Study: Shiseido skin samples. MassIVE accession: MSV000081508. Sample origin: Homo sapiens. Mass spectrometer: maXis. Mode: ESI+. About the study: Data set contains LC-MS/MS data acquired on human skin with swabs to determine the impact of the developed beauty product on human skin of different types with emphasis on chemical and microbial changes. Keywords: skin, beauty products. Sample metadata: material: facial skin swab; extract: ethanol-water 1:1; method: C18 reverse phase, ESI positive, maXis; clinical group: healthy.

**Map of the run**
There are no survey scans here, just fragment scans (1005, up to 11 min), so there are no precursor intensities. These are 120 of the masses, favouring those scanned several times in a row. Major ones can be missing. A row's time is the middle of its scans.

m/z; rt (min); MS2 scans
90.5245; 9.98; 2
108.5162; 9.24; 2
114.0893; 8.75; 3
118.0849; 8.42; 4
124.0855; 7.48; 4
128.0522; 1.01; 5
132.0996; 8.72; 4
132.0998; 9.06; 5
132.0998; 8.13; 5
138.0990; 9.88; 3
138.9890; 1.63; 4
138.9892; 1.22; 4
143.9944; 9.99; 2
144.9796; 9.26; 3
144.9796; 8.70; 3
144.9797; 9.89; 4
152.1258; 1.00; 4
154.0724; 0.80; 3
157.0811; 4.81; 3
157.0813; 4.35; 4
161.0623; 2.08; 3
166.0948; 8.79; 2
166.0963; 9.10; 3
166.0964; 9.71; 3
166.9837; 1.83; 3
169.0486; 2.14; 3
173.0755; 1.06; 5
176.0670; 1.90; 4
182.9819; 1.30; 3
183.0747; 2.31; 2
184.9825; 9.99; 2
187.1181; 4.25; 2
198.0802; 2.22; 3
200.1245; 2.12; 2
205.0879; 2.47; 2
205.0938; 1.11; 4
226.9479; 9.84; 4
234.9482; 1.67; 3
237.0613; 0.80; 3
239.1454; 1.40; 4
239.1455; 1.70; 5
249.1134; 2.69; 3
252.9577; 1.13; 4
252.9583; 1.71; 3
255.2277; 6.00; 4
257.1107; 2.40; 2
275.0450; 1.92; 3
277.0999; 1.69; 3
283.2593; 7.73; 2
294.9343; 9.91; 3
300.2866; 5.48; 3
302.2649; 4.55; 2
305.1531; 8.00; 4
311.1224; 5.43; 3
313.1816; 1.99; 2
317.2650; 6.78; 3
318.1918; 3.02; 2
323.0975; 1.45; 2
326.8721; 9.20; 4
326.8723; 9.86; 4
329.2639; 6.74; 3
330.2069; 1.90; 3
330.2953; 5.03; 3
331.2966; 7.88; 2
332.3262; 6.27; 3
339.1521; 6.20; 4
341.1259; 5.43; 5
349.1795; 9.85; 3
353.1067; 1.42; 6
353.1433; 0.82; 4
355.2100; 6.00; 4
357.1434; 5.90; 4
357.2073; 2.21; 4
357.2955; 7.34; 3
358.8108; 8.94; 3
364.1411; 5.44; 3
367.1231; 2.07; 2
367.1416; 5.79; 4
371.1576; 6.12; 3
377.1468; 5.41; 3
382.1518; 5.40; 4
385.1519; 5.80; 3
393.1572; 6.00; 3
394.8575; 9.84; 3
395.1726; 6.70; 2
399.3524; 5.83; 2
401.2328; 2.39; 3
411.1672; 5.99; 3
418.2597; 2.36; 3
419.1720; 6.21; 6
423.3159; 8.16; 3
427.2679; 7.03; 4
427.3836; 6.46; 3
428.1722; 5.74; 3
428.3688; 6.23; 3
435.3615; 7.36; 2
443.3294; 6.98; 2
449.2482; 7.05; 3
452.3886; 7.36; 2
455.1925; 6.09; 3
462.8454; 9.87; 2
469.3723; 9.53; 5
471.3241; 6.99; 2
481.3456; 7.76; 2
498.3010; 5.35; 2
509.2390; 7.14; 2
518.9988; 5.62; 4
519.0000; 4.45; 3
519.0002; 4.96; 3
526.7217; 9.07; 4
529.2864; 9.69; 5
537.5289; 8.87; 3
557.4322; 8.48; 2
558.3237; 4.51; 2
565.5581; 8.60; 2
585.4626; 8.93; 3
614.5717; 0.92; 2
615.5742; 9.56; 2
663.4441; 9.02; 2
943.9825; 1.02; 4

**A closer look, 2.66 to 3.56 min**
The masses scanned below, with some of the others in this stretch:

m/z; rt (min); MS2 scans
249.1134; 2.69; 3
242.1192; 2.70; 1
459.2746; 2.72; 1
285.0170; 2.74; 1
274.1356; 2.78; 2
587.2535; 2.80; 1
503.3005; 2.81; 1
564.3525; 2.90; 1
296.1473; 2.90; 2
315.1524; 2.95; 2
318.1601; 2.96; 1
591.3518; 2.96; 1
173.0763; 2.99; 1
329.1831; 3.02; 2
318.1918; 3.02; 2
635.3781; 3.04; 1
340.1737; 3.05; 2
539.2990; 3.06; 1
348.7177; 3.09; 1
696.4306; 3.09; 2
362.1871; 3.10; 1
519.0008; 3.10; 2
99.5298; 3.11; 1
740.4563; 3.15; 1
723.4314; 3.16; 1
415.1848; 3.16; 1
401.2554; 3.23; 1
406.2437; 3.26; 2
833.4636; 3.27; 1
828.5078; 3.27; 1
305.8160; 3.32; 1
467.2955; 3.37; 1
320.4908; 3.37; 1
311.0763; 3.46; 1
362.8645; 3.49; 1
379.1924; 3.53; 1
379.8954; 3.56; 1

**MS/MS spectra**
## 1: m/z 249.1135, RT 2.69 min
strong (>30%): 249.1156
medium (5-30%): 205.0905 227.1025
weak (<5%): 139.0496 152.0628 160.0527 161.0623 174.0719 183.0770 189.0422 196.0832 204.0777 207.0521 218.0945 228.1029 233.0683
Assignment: Likely calcium adduct ion: CaC9H20N3ONa+. Confidence 0.59.

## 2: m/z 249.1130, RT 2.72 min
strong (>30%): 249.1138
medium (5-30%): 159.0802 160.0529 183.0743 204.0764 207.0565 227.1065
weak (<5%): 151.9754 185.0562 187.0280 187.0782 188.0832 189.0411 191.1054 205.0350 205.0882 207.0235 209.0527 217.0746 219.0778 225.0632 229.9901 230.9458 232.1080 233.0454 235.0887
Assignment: Ion formula C14H17O4+; adduct and structure open. A better scan would help confirm this.

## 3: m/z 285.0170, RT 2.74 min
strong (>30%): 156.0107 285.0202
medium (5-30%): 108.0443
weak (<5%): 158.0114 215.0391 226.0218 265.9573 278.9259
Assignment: Likely formula C10H9ClN4O2S ([M+H]+, ion C10H10ClN4O2S+). Confidence 0.76.
Peak formulas, by exact mass:
108.0443 C6H6NO+ (C4H4ClN3OS lost)
156.0107 C6H6NO2S+ (C4H4ClN3 lost)
226.0218 C9H9ClN3S+ (CHNO2 lost)
285.0202 precursor

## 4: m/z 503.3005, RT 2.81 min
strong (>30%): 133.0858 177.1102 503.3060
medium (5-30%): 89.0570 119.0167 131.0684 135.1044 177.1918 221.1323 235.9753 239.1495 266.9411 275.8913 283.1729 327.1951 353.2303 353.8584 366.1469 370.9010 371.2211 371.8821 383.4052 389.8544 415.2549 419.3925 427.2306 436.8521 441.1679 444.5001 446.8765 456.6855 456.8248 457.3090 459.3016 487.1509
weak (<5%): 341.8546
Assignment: Ion formula C22H47O12+; adduct and structure open. A better scan would help confirm this.

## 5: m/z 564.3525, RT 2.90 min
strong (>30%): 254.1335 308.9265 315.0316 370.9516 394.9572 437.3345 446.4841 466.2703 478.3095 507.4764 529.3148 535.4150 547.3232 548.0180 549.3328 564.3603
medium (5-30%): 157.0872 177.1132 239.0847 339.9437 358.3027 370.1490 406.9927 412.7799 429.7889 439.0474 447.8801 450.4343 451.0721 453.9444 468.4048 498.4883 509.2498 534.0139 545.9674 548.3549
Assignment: Ion formula probably C24H54NO13+. A better scan would help confirm this. Some main peaks are unassigned, so the spectrum may be mixed.

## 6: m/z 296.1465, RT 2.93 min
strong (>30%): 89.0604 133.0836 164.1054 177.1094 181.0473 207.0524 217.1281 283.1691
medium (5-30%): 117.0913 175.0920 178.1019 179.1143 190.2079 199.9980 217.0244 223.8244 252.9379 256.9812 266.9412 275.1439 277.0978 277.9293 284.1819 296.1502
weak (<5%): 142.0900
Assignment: Mass differences fit C5H8O4 to 164.1054. Small ions: 89.0604 C4H9O2+. Commonly read as 89.0604 (polyethylene glycol unit), though other structures fit. Formula: undetermined. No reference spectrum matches.

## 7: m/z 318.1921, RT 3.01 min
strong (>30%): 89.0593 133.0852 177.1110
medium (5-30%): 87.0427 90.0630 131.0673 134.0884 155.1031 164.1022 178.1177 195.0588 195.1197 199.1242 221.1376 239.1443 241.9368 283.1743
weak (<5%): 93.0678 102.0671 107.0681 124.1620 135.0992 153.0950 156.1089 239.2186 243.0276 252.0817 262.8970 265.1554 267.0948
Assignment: Small ions: 89.0593 C4H9O2+, 87.0427 C4H7O2+. Commonly read as 89.0593 (polyethylene glycol unit), though other structures fit. Formula: undetermined. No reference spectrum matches.

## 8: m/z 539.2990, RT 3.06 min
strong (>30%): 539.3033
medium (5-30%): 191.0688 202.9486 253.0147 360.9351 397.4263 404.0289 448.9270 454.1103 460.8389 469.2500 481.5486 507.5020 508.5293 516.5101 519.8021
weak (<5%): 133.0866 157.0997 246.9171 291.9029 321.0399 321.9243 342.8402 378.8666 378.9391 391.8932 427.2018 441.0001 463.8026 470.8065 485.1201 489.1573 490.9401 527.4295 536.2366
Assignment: Ion formula probably C23H48NaO12+. This ion alone may not settle the call.

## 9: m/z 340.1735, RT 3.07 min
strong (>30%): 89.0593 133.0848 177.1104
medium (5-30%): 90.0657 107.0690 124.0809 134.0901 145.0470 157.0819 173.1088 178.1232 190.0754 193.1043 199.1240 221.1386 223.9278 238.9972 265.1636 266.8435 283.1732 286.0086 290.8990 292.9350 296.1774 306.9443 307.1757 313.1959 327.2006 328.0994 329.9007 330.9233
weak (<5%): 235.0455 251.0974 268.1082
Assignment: Small ions: 107.0690 C4H11O3+, 89.0593 C4H9O2+. Commonly read as 89.0593 (polyethylene glycol unit), though other structures fit. Formula: undetermined. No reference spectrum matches.

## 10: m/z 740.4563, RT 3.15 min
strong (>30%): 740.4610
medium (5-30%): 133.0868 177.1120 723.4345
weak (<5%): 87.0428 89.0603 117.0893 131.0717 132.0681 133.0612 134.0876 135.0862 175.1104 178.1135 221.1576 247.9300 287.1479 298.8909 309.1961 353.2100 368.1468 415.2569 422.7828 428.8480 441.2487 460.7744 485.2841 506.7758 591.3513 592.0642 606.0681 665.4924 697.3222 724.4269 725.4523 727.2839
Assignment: [M+NH4]+ of C32H66O17, probably HO-PEG16-OH, OCCOCCOCCOCCOCCOCCOCCOCCOCCOCCOCCOCCOCCOCCOCCOCCO. A better scan would help confirm this. Confidence 0.76.
Structure candidates for C32H66O17 [M+NH4]+, most likely first:
0.76 HO-PEG16-OH, OCCOCCOCCOCCOCCOCCOCCOCCOCCOCCOCCOCCOCCOCCOCCOCCO
0.24 not listed
Peak formulas, by exact mass:
87.0428 C4H7O2+
89.0603 C4H9O2+ (*CCOCCO)
117.0893 C6H13O2+
131.0717 C6H11O3+
133.0868 C6H13O3+ (*CCOCCOCCO)
175.1104 C12H15O+
177.1120 C8H17O4+ (*CCOCCOCCOCCO)
287.1479 C14H23O6+
353.2100 C23H29O3+
415.2569 C18H39O10+ (*OCCOCCOCCOCCOCCOCCOCCOCCOCCO)
723.4345 C32H67O17+ (NH3 lost)
724.4269 C31H66NO17+ (CH4 lost)
740.4610 precursor

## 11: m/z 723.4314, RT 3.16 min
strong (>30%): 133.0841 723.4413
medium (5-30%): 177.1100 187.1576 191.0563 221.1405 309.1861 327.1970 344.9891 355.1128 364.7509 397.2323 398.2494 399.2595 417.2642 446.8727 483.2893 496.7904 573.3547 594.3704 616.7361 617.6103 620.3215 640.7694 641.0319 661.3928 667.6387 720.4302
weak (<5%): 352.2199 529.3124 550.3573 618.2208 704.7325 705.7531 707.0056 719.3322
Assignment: Appears at about the same time as scan 10, and the two masses fit one molecule, C32H66O17, as [M+NH4]+ there and [M+H]+ here. So this ion is probably C32H67O17+.

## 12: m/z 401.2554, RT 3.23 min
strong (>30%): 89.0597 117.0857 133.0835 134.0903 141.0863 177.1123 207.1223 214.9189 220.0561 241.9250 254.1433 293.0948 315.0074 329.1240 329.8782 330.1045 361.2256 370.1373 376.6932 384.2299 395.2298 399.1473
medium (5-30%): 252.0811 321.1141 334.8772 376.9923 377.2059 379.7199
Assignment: Mass differences fit NH3 to 384.2299. Small ions: 89.0597 C4H9O2+. Commonly read as 89.0597 (polyethylene glycol unit), though other structures fit. Formula: undetermined. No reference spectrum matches.

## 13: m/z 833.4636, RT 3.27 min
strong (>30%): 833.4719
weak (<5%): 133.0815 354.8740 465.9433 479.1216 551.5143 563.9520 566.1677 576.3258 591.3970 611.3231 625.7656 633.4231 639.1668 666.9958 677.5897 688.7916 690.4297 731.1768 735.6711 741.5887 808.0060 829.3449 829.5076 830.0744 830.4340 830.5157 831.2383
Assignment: Ion formula probably C36H74NaO19+. This ion alone may not settle the call.

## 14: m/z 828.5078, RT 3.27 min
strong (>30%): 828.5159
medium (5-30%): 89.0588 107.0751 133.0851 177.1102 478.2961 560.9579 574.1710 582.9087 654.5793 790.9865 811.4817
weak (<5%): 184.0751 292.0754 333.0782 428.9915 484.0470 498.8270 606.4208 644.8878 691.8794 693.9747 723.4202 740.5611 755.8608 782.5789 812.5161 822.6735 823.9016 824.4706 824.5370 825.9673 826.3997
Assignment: Ion formula probably C36H78NO19+. A better scan would help confirm this.

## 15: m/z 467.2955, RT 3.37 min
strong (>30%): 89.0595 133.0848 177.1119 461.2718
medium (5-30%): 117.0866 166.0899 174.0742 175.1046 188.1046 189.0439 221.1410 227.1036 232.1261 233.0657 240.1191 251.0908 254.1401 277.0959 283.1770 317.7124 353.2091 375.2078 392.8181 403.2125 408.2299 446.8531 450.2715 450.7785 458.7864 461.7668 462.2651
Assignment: Mass differences fit NH3 to 450.2715. Small ions: 89.0595 C4H9O2+. Commonly read as 89.0595 (polyethylene glycol unit), though other structures fit. Formula: undetermined. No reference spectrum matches.

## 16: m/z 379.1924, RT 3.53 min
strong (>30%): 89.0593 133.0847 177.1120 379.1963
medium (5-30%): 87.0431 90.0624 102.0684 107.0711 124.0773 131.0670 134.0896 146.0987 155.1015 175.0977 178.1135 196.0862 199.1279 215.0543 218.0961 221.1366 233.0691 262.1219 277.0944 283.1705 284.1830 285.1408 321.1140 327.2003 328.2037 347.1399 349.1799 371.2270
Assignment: Mass differences fit C6H12O6 to 199.1279. Small ions: 89.0593 C4H9O2+, 87.0431 C4H7O2+. Commonly read as 89.0593 (polyethylene glycol unit), though other structures fit. Formula: undetermined. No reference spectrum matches.

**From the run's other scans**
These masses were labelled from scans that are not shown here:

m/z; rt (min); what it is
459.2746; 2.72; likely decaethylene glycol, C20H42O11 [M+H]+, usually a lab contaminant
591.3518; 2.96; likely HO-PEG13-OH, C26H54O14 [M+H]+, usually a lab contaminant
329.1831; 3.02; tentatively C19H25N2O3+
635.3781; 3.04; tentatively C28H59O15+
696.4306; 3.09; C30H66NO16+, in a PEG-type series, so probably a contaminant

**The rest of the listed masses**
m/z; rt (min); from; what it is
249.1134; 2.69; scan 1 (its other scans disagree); probably a calcium adduct ion, in a PEG-type series, so probably a contaminant
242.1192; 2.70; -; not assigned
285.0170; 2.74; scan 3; probably C10H9ClN4O2S [M+H]+
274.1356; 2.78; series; likely an ethoxylated polymer, one of a series with steps of C2H4O
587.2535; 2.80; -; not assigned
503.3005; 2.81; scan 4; probably C22H47O12+, in a PEG-type series, so probably a contaminant
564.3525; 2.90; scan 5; tentatively C24H54NO13+ (the spectrum may be mixed)
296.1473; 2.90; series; likely an ethoxylated polymer, one of a series with steps of C2H4O
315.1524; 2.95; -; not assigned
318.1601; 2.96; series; likely an ethoxylated polymer, one of a series with steps of C2H4O
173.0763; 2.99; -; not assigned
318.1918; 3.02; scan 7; not assigned
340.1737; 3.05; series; likely an ethoxylated polymer, one of a series with steps of C2H4O
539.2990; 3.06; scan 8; tentatively C23H48NaO12+
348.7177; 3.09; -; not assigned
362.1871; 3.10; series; likely an ethoxylated polymer, one of a series with steps of C2H4O
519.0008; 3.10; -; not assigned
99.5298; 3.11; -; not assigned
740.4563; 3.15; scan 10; likely HO-PEG16-OH, C32H66O17 [M+NH4]+, usually a lab contaminant
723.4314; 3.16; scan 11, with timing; probably [M+H]+ of the molecule that gives 740.4563 (likely HO-PEG16-OH), usually a lab contaminant
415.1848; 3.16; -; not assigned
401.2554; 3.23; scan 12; not assigned
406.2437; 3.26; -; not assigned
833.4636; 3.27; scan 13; tentatively C36H74NaO19+
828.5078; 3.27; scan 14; tentatively C36H78NO19+, in a PEG-type series, so probably a contaminant
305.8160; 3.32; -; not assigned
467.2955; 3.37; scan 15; not assigned
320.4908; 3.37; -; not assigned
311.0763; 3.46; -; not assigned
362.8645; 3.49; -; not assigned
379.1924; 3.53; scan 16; not assigned
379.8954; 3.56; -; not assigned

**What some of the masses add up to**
- At 3.15 min, 2 masses probably come from one molecule, likely HO-PEG16-OH (C32H66O17), usually a lab contaminant: 740.4563 [M+NH4]+ and 723.4314 [M+H]+.